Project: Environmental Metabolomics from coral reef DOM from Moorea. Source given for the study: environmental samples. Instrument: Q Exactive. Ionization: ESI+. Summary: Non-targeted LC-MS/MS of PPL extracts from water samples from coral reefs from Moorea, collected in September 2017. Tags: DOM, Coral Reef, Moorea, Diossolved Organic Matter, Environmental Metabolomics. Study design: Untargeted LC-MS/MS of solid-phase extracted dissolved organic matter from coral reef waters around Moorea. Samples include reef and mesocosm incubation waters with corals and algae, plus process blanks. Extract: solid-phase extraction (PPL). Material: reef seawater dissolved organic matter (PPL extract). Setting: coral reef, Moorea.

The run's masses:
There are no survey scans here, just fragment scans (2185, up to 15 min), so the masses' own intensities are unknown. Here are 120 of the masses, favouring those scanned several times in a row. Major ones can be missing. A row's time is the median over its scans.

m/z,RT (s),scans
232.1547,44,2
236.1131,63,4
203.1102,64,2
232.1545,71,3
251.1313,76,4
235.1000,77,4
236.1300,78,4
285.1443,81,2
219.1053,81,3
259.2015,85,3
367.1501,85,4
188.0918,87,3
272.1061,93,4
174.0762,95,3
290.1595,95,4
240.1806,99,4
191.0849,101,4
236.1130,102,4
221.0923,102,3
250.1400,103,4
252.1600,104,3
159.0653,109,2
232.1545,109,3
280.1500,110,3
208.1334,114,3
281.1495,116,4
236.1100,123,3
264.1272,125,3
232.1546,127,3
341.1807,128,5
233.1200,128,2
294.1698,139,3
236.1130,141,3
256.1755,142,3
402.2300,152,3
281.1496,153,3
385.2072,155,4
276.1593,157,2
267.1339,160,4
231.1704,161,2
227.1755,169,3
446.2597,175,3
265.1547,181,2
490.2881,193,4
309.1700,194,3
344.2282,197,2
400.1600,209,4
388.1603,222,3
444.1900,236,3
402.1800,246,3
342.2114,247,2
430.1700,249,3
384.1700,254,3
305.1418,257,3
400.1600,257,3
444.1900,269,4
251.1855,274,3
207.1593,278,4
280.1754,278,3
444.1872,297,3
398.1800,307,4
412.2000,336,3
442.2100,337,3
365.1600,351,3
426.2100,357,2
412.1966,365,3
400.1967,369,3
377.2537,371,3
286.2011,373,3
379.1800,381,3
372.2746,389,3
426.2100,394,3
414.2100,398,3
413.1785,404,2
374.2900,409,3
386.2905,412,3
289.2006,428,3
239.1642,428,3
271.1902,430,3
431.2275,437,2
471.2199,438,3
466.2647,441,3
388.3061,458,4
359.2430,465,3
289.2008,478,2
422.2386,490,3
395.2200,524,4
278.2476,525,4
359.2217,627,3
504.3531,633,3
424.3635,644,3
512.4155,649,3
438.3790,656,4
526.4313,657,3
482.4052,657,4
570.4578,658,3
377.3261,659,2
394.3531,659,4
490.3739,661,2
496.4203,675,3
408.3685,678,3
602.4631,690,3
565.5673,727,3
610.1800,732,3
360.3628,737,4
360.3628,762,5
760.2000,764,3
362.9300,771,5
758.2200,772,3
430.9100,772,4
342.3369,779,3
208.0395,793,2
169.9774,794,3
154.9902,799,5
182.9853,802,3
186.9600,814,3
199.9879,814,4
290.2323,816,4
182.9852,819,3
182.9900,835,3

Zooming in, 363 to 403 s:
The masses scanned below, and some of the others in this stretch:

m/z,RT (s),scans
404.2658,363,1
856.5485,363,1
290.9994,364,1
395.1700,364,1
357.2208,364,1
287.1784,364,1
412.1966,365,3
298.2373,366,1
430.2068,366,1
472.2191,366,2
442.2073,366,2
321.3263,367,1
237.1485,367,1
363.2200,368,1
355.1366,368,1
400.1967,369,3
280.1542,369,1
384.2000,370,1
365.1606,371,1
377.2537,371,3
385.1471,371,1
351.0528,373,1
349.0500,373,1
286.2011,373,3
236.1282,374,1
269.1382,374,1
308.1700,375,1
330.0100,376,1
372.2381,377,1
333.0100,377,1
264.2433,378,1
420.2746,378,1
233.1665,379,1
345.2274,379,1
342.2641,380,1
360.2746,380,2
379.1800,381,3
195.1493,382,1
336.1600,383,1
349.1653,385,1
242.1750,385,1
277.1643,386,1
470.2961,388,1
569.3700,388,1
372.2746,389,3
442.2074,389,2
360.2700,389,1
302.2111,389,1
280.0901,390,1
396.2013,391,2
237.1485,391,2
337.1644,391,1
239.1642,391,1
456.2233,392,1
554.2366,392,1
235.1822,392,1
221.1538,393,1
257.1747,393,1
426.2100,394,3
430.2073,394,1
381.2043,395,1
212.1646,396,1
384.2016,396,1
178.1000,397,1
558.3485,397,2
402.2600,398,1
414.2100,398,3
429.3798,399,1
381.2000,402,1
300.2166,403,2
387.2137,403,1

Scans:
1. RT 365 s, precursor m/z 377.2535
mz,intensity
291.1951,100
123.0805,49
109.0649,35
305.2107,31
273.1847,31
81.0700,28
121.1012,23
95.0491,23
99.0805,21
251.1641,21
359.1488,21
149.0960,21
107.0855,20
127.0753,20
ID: Likely formula C19H36O7 ([M+H]+, ion C19H37O7+). Likely class: Fatty Acyls.
Peaks: m/z 305.2107 C19H29O3+; m/z 291.1951 C18H27O3+; m/z 273.1847 C18H25O2+; m/z 149.0960 C10H13O+; m/z 127.0753 C7H11O2+; m/z 123.0805 C8H11O+; m/z 121.1012 C9H13+; m/z 109.0649 C7H9O+; m/z 107.0855 C8H11+; m/z 99.0805 C6H11O+; m/z 95.0491 C6H7O+; m/z 81.0700 C6H9+

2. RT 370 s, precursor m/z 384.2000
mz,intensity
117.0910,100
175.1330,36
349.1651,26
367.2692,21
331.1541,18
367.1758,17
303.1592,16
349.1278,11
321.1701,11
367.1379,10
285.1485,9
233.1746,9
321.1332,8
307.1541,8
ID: Likely formula C19H26O7 ([M+NH4]+, ion C19H30NO7+).
Peaks: m/z 367.1758 C19H27O7+ loss of NH3; m/z 349.1651 C19H25O6+ loss of H2O + NH3; m/z 331.1541 C19H23O5+ loss of 2 H2O + NH3; m/z 321.1701 C18H25O5+ loss of CH5NO2; m/z 321.1332 C17H21O6+; m/z 307.1541 C17H23O5+ loss of C2H7NO2; m/z 303.1592 C18H23O4+; m/z 285.1485 C18H21O3+; m/z 233.1746 C12H25O4+; m/z 175.1330 C9H19O3+; m/z 117.0910 C6H13O2+

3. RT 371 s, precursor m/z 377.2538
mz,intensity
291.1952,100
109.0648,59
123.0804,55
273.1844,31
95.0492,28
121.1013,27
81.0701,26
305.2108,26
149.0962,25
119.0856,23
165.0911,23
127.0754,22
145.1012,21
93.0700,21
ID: Likely formula C19H36O7 ([M+H]+, ion C19H37O7+). Likely class: Fatty Acyls.
Peaks: m/z 305.2108 C19H29O3+; m/z 291.1952 C18H27O3+; m/z 273.1844 C18H25O2+; m/z 165.0911 C10H13O2+; m/z 149.0962 C10H13O+; m/z 145.1012 C11H13+; m/z 127.0754 C7H11O2+; m/z 123.0804 C8H11O+; m/z 121.1013 C9H13+; m/z 119.0856 C9H11+; m/z 109.0648 C7H9O+; m/z 95.0492 C6H7O+; m/z 93.0700 C7H9+; m/z 81.0701 C6H9+

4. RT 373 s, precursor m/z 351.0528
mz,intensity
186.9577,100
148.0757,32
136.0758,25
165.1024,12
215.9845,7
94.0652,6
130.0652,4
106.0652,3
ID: Small ions: 136.0758 C8H10NO+, 94.0652 C6H8N+. No confident formula. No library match.

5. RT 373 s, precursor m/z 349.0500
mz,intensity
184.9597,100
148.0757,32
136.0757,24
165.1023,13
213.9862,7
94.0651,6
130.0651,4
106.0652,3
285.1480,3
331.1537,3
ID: Small ions: 136.0757 C8H10NO+, 94.0651 C6H8N+. No confident formula. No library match.

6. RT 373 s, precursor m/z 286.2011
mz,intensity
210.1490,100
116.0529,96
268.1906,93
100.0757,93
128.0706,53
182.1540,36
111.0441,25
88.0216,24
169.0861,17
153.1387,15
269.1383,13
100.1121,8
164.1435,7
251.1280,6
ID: Ion formula C15H28NO4+; adduct and structure open.
Peaks: m/z 268.1906 C15H26NO3+ loss of H2O; m/z 210.1490 C12H20NO2+ loss of C3H8O2; m/z 182.1540 C11H20NO+; m/z 169.0861 C9H13O3+; m/z 164.1435 C11H18N+; m/z 128.0706 C6H10NO2+; m/z 111.0441 C6H7O2+; m/z 100.1121 C6H14N+; m/z 100.0757 C5H10NO+

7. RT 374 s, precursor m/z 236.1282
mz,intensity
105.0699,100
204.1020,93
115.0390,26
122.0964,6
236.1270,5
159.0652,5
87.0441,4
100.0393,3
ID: Likely formula C13H17NO3 ([M+H]+, ion C13H18NO3+). Likely class: Fatty Acyls.
Structure candidates for C13H17NO3 [M+H]+, most likely first: 14% methyl 4-oxo-4-(2-phenylethylamino)butanoate, COC(=O)CCC(=O)NCCc1ccccc1 (in silico); 5% 5-oxo-5-(2-phenylethylamino)pentanoic acid, O=C(O)CCCC(=O)NCCc1ccccc1; 81% other
Peaks: m/z 236.1270 precursor; m/z 204.1020 C12H14NO2+ loss of CH4O; m/z 122.0964 C8H12N+; m/z 115.0390 C5H7O3+; m/z 105.0699 C8H9+; m/z 87.0441 C4H7O2+

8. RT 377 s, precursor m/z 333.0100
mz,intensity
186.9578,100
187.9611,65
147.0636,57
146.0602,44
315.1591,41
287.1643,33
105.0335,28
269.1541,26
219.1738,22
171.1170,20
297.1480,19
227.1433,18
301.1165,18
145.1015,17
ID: No confident formula. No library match.

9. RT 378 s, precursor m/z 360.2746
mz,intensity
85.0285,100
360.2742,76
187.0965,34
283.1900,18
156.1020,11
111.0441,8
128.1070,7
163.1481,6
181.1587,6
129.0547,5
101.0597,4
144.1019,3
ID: Lipid: CAR 12:0;O (C19H37NO5, [M+H]+).
Peaks: m/z 360.2742 precursor; m/z 283.1900 C16H27O4+; m/z 187.0965 C9H15O4+; m/z 181.1587 C12H21O+; m/z 163.1481 C12H19+; m/z 156.1020 C8H14NO2+; m/z 129.0547 C6H9O3+; m/z 128.1070 C7H14NO+; m/z 111.0441 C6H7O2+; m/z 101.0597 C5H9O2+; m/z 85.0285 C4H5O2+

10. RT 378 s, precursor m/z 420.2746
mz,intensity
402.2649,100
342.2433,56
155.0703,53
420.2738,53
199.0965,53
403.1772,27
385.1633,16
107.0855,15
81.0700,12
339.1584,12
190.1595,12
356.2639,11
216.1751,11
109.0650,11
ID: Likely formula C24H37NO5 ([M+H]+, ion C24H38NO5+).
Peaks: m/z 420.2738 precursor; m/z 402.2649 C24H36NO4+ loss of H2O; m/z 342.2433 C22H32NO2+ loss of C2H6O3; m/z 216.1751 C15H22N+; m/z 199.0965 C10H15O4+; m/z 190.1595 C13H20N+; m/z 155.0703 C8H11O3+; m/z 109.0650 C7H9O+; m/z 107.0855 C8H11+; m/z 81.0700 C6H9+

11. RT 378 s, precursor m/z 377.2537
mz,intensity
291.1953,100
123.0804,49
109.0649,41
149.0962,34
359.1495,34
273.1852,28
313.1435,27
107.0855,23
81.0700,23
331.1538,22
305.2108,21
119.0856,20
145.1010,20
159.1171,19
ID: Likely formula C19H36O7 ([M+H]+, ion C19H37O7+). Likely class: Fatty Acyls.
Peaks: m/z 305.2108 C19H29O3+; m/z 291.1953 C18H27O3+; m/z 273.1852 C18H25O2+; m/z 159.1171 C12H15+; m/z 149.0962 C10H13O+; m/z 145.1010 C11H13+; m/z 123.0804 C8H11O+; m/z 119.0856 C9H11+; m/z 109.0649 C7H9O+; m/z 107.0855 C8H11+; m/z 81.0700 C6H9+

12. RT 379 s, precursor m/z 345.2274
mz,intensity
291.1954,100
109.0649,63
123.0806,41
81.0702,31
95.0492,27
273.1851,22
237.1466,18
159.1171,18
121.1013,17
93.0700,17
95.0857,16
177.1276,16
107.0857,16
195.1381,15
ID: Likely formula C18H32O6 ([M+H]+, ion C18H33O6+).
Structure candidates for C18H32O6 [M+H]+, most likely first: 8% delta14-9-PhytoF, CCC(O)C=CC(O)C1CC(O)C(CCCCCCCC(=O)O)O1; 5% FA 18:2+4O, CCC(O)C1CC(O)C(C=CC(O)CCCCCCCC(=O)O)O1; 4% delta14-10-PhytoF, CCC(O)C=CC1OC(C(O)CCCCCCCC(=O)O)CC1O; 83% other
Peaks: m/z 291.1954 C18H27O3+ loss of 3 H2O; m/z 273.1851 C18H25O2+; m/z 195.1381 C12H19O2+; m/z 177.1276 C12H17O+; m/z 159.1171 C12H15+; m/z 123.0806 C8H11O+; m/z 121.1013 C9H13+; m/z 109.0649 C7H9O+; m/z 107.0857 C8H11+; m/z 95.0857 C7H11+; m/z 95.0492 C6H7O+; m/z 93.0700 C7H9+; m/z 81.0702 C6H9+

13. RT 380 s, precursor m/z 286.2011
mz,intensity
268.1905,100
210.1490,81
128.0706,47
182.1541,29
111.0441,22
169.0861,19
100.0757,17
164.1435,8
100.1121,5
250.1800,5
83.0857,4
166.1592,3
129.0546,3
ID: Ion formula C15H28NO4+; adduct and structure open.
Peaks: m/z 268.1905 C15H26NO3+ loss of H2O; m/z 250.1800 C15H24NO2+ loss of 2 H2O; m/z 210.1490 C12H20NO2+ loss of C3H8O2; m/z 182.1541 C11H20NO+; m/z 169.0861 C9H13O3+; m/z 164.1435 C11H18N+; m/z 128.0706 C6H10NO2+; m/z 111.0441 C6H7O2+; m/z 100.1121 C6H14N+; m/z 100.0757 C5H10NO+; m/z 83.0857 C6H11+

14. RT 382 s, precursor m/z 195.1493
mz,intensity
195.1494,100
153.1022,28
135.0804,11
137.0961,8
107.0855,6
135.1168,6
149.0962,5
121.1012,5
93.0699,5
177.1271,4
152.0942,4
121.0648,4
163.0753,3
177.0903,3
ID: Ion formula C11H19N2O+; adduct and structure open.
Peaks: m/z 195.1494 precursor; m/z 153.1022 C8H13N2O+ loss of C3H6; m/z 152.0942 C8H12N2O+•; m/z 149.0962 C10H13O+ loss of CH6N2; m/z 137.0961 C9H13O+ loss of C2H6N2; m/z 135.1168 C10H15+ loss of CH4N2O; m/z 135.0804 C9H11O+ loss of C2H8N2; m/z 121.1012 C9H13+ loss of C2H6N2O; m/z 121.0648 C8H9O+ loss of C3H10N2; m/z 107.0855 C8H11+ loss of C3H8N2O; m/z 93.0699 C7H9+

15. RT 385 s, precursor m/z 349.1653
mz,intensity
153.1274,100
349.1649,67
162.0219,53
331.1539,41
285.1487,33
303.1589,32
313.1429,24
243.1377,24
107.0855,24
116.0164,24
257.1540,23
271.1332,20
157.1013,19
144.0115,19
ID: Likely formula C19H24O6 ([M+H]+, ion C19H25O6+).
Peaks: m/z 349.1649 precursor; m/z 331.1539 C19H23O5+ loss of H2O; m/z 313.1429 C19H21O4+ loss of 2 H2O; m/z 303.1589 C18H23O4+ loss of CH2O2; m/z 285.1487 C18H21O3+ loss of CH2O2 + H2O; m/z 271.1332 C17H19O3+ loss of C2H6O3; m/z 257.1540 C17H21O2+ loss of C2H4O4; m/z 243.1377 C16H19O2+; m/z 157.1013 C12H13+; m/z 153.1274 C10H17O+; m/z 107.0855 C8H11+

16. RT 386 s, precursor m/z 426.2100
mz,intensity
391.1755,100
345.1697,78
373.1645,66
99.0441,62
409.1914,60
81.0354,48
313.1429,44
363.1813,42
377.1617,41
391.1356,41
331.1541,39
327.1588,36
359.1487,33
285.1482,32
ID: Likely formula C21H28O8 ([M+NH4]+, ion C21H32NO8+).
Peaks: m/z 391.1755 C21H27O7+ loss of H2O + NH3; m/z 373.1645 C21H25O6+ loss of 2 H2O + NH3; m/z 363.1813 C20H27O6+ loss of CH5NO2; m/z 359.1487 C20H23O6+; m/z 345.1697 C20H25O5+; m/z 331.1541 C19H23O5+; m/z 327.1588 C20H23O4+; m/z 313.1429 C19H21O4+; m/z 285.1482 C18H21O3+; m/z 99.0441 C5H7O2+

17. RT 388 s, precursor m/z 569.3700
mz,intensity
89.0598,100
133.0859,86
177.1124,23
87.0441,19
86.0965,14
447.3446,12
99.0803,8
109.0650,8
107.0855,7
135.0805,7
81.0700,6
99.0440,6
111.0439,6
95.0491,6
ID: Small ions: 135.0805 C9H11O+, 133.0859 C6H13O3+, 111.0439 C6H7O2+, 109.0650 C7H9O+, 107.0855 C8H11+, 99.0803 C6H11O+, 99.0440 C5H7O2+, 95.0491 C6H7O+, 89.0598 C4H9O2+, 87.0441 C4H7O2+, 86.0965 C5H12N+, 81.0700 C6H9+. No confident formula. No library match.

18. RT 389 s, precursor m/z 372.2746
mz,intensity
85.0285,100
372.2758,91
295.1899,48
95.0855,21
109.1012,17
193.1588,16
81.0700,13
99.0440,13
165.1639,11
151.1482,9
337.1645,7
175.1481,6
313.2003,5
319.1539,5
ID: acylcarnitine; CAR 13:1;O; C20H37NO5; [M+H]+.
Peaks: m/z 372.2758 precursor; m/z 313.2003 C17H29O5+ loss of C3H9N; m/z 295.1899 C17H27O4+; m/z 193.1588 C13H21O+; m/z 175.1481 C13H19+; m/z 165.1639 C12H21+; m/z 151.1482 C11H19+; m/z 109.1012 C8H13+; m/z 99.0440 C5H7O2+; m/z 95.0855 C7H11+; m/z 85.0285 C4H5O2+; m/z 81.0700 C6H9+

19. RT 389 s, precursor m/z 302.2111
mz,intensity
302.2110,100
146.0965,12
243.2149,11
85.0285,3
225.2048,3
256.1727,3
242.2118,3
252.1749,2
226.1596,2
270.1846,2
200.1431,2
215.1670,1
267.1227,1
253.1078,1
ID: Losses from the precursor: CH4O to 270.1846. Small ions: 146.0965 C10H12N+, 85.0285 C4H5O2+. No confident formula. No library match.

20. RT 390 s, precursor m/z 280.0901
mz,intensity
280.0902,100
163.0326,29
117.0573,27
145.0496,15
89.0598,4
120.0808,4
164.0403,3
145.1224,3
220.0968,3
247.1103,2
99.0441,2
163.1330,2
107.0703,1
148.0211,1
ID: Likely formula C16H13N3S ([M+H]+, ion C16H14N3S+). Likely class: Thioethers.
Peaks: m/z 280.0902 precursor; m/z 164.0403 C8H8N2S+•; m/z 163.0326 C8H7N2S+; m/z 120.0808 C8H10N+; m/z 117.0573 C8H7N+•

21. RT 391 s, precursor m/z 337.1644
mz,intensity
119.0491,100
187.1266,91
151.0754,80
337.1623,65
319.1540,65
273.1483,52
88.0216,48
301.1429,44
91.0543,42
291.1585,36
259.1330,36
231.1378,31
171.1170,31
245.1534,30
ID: Losses from the precursor: H2O to 319.1540, 2 H2O to 301.1429, CH2O2 to 291.1585, CH2O2 + H2O to 273.1483. Small ions: 171.1170 C13H15+, 91.0543 C7H7+. No confident formula. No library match.

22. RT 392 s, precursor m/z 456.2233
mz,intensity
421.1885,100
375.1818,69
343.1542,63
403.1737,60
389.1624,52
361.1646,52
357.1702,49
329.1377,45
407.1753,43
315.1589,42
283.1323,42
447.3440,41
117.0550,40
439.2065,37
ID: Likely formula C22H30O9 ([M+NH4]+, ion C22H34NO9+).
Peaks: m/z 403.1737 C22H27O7+ loss of 2 H2O + NH3; m/z 375.1818 C21H27O6+; m/z 361.1646 C20H25O6+; m/z 357.1702 C21H25O5+; m/z 343.1542 C20H23O5+; m/z 329.1377 C19H21O5+; m/z 315.1589 C19H23O4+; m/z 117.0550 C5H9O3+

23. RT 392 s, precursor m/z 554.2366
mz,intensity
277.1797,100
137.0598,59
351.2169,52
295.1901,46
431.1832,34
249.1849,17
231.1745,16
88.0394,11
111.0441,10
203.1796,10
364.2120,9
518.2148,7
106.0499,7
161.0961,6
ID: Ranked ion formulas (unconfirmed): C23H41NO12P+ 0.74; C28H37NNaO9+ 0.25. Top candidate: [M+H]+ of C23H40NO12P. Assuming C23H41NO12P+: fragment formulas: 518.2148 C23H37NO10P+, 431.1832 C20H32O8P+, 364.2120 C20H30NO5+, 351.2169 C20H31O5+, 295.1901 C17H27O4+, 277.1797 C17H25O3+, 249.1849 C16H25O2+, 231.1745 C16H23O+, 203.1796 C15H23+, 161.0961 C11H13O+, 137.0598 C8H9O2+, 111.0441 C6H7O2+, 106.0499 C3H8NO3+, 88.0394 C3H6NO2+. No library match.

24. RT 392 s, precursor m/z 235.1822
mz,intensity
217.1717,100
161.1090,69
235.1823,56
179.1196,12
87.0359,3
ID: Likely formula C12H27O2P ([M+H]+, ion C12H28O2P+).
Peaks: m/z 235.1823 precursor; m/z 179.1196 C8H20O2P+ loss of C4H8

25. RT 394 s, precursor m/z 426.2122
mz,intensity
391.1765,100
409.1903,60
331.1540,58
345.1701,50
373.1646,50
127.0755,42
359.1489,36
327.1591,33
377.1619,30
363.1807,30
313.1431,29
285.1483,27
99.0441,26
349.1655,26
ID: Likely formula C21H28O8 ([M+NH4]+, ion C21H32NO8+).
Peaks: m/z 391.1765 C21H27O7+ loss of H2O + NH3; m/z 373.1646 C21H25O6+ loss of 2 H2O + NH3; m/z 363.1807 C20H27O6+ loss of CH5NO2; m/z 359.1489 C20H23O6+; m/z 349.1655 C19H25O6+ loss of C2H7NO2; m/z 345.1701 C20H25O5+; m/z 331.1540 C19H23O5+; m/z 327.1591 C20H23O4+; m/z 313.1431 C19H21O4+; m/z 285.1483 C18H21O3+; m/z 127.0755 C7H11O2+; m/z 99.0441 C5H7O2+

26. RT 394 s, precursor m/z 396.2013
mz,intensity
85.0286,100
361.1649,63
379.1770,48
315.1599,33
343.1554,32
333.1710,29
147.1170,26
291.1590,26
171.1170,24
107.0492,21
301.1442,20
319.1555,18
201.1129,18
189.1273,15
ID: Likely formula C20H26O7 ([M+NH4]+, ion C20H30NO7+).
Peaks: m/z 361.1649 C20H25O6+ loss of H2O + NH3; m/z 343.1554 C20H23O5+ loss of 2 H2O + NH3; m/z 333.1710 C19H25O5+ loss of CH5NO2; m/z 315.1599 C19H23O4+; m/z 301.1442 C18H21O4+; m/z 291.1590 C17H23O4+; m/z 201.1129 C10H17O4+; m/z 189.1273 C13H17O+; m/z 171.1170 C13H15+; m/z 147.1170 C11H15+; m/z 107.0492 C7H7O+; m/z 85.0286 C4H5O2+

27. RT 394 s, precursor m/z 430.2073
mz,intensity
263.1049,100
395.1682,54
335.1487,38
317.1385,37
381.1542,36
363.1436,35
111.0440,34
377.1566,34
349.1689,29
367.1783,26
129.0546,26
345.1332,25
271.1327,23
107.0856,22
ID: Likely formula C20H28O9 ([M+NH4]+, ion C20H32NO9+).
Peaks: m/z 381.1542 C19H25O8+; m/z 363.1436 C19H23O7+; m/z 345.1332 C19H21O6+; m/z 335.1487 C18H23O6+; m/z 317.1385 C18H21O5+; m/z 271.1327 C17H19O3+; m/z 129.0546 C6H9O3+; m/z 111.0440 C6H7O2+; m/z 107.0856 C8H11+

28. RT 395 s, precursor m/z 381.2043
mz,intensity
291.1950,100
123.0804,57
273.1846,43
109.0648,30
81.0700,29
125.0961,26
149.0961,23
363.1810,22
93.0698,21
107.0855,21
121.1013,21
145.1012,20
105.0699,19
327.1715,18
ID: Losses from the precursor: 3 H2O to 327.1715. Small ions: 149.0961 C10H13O+, 145.1012 C11H13+, 125.0961 C8H13O+, 123.0804 C8H11O+, 121.1013 C9H13+, 109.0648 C7H9O+, 107.0855 C8H11+, 105.0699 C8H9+, 93.0698 C7H9+, 81.0700 C6H9+. No confident formula. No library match.

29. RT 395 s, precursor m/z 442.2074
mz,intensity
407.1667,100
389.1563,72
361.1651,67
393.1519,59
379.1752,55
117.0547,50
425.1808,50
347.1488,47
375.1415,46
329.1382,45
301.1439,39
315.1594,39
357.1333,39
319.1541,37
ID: Ion formula C21H32NO9+; adduct and structure open.
Peaks: m/z 425.1808 C21H29O9+ loss of NH3; m/z 379.1752 C20H27O7+ loss of CH5NO2; m/z 361.1651 C20H25O6+; m/z 357.1333 C20H21O6+; m/z 347.1488 C19H23O6+; m/z 329.1382 C19H21O5+; m/z 319.1541 C18H23O5+; m/z 315.1594 C19H23O4+; m/z 301.1439 C18H21O4+; m/z 117.0547 C5H9O3+

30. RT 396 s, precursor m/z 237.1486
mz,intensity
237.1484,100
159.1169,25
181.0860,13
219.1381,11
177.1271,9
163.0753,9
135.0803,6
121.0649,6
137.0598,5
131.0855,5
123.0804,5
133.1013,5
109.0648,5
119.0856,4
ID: Likely formula C14H20O3 ([M+H]+, ion C14H21O3+).
Peaks: m/z 237.1484 precursor; m/z 219.1381 C14H19O2+ loss of H2O; m/z 181.0860 C10H13O3+ loss of C4H8; m/z 177.1271 C12H17O+ loss of C2H4O2; m/z 163.0753 C10H11O2+ loss of C4H10O; m/z 159.1169 C12H15+ loss of C2H6O3; m/z 137.0598 C8H9O2+; m/z 135.0803 C9H11O+; m/z 133.1013 C10H13+; m/z 131.0855 C10H11+; m/z 123.0804 C8H11O+; m/z 121.0649 C8H9O+; m/z 119.0856 C9H11+; m/z 109.0648 C7H9O+

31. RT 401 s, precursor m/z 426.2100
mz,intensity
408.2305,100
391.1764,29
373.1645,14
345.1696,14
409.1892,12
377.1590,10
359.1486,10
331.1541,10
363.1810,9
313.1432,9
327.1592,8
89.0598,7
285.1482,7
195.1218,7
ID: Likely formula C21H28O8 ([M+NH4]+, ion C21H32NO8+). Much of the strong signal is not assigned to this ion.

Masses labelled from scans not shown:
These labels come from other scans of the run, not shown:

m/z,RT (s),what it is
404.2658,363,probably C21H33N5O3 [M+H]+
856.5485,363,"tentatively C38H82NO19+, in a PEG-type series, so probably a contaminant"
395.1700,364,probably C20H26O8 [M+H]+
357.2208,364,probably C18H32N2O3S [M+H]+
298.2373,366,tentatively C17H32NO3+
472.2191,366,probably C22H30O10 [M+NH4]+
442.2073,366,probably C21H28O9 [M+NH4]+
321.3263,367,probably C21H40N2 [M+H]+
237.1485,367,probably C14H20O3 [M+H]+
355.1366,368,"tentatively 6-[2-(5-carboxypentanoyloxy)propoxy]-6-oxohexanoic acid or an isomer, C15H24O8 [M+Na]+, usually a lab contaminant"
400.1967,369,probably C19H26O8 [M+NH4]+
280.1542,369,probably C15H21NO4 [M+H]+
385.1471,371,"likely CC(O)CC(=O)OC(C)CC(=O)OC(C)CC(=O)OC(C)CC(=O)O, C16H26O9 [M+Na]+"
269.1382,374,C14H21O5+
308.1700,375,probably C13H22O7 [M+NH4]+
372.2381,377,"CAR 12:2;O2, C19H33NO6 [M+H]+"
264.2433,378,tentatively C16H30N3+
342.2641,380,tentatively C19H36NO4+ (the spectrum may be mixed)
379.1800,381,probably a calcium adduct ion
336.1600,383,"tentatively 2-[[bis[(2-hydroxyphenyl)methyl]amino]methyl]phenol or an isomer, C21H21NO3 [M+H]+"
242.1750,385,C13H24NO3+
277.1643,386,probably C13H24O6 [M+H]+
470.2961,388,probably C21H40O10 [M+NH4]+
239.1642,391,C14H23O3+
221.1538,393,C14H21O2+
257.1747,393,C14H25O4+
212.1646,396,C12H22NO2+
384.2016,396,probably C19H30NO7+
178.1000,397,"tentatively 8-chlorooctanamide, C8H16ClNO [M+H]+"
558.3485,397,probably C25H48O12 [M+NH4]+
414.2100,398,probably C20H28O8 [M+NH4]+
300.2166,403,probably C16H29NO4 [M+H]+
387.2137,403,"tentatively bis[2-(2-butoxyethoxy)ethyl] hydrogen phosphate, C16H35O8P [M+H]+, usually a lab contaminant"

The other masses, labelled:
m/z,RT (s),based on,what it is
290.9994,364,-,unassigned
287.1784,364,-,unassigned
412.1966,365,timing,probably [M+NH4]+ of the molecule that gives 395.1700 (C20H26O8)
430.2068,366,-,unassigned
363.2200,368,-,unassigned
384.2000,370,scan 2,probably C19H26O7 [M+NH4]+
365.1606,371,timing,probably [M+H-H2O]+ of the molecule that gives 400.1967 (C19H26O8)
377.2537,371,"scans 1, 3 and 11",probably C19H36O7 [M+H]+
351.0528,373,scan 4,unassigned
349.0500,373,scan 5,unassigned
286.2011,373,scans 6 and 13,C15H28NO4+
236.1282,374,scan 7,probably C13H17NO3 [M+H]+
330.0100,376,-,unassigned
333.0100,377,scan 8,unassigned
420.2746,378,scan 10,probably C24H37NO5 [M+H]+
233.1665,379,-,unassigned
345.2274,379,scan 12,probably C18H32O6 [M+H]+
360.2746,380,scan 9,"CAR 12:0;O, C19H37NO5 [M+H]+"
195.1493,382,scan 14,C11H19N2O+
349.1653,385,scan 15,probably C19H24O6 [M+H]+
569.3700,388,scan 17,unassigned
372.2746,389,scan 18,"CAR 13:1;O, C20H37NO5 [M+H]+"
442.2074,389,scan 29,C21H32NO9+
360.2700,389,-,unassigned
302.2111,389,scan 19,unassigned
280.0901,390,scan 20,probably C16H13N3S [M+H]+
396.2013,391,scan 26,probably C20H26O7 [M+NH4]+
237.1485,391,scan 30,probably C14H20O3 [M+H]+
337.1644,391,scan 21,unassigned
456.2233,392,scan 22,probably C22H30O9 [M+NH4]+
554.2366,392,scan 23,unassigned
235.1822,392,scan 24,probably C12H27O2P [M+H]+
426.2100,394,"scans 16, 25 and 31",probably C21H28O8 [M+NH4]+
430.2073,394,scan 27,probably C20H28O9 [M+NH4]+
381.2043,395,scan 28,unassigned
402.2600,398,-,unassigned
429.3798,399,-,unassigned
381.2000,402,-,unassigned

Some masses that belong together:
- At 364 s, 2 masses probably come from one molecule, C20H26O8: 395.1700 [M+H]+ and 412.1966 [M+NH4]+.
- At 369 s, 2 masses probably come from one molecule, C19H26O8: 400.1967 [M+NH4]+ and 365.1606 [M+H-H2O]+.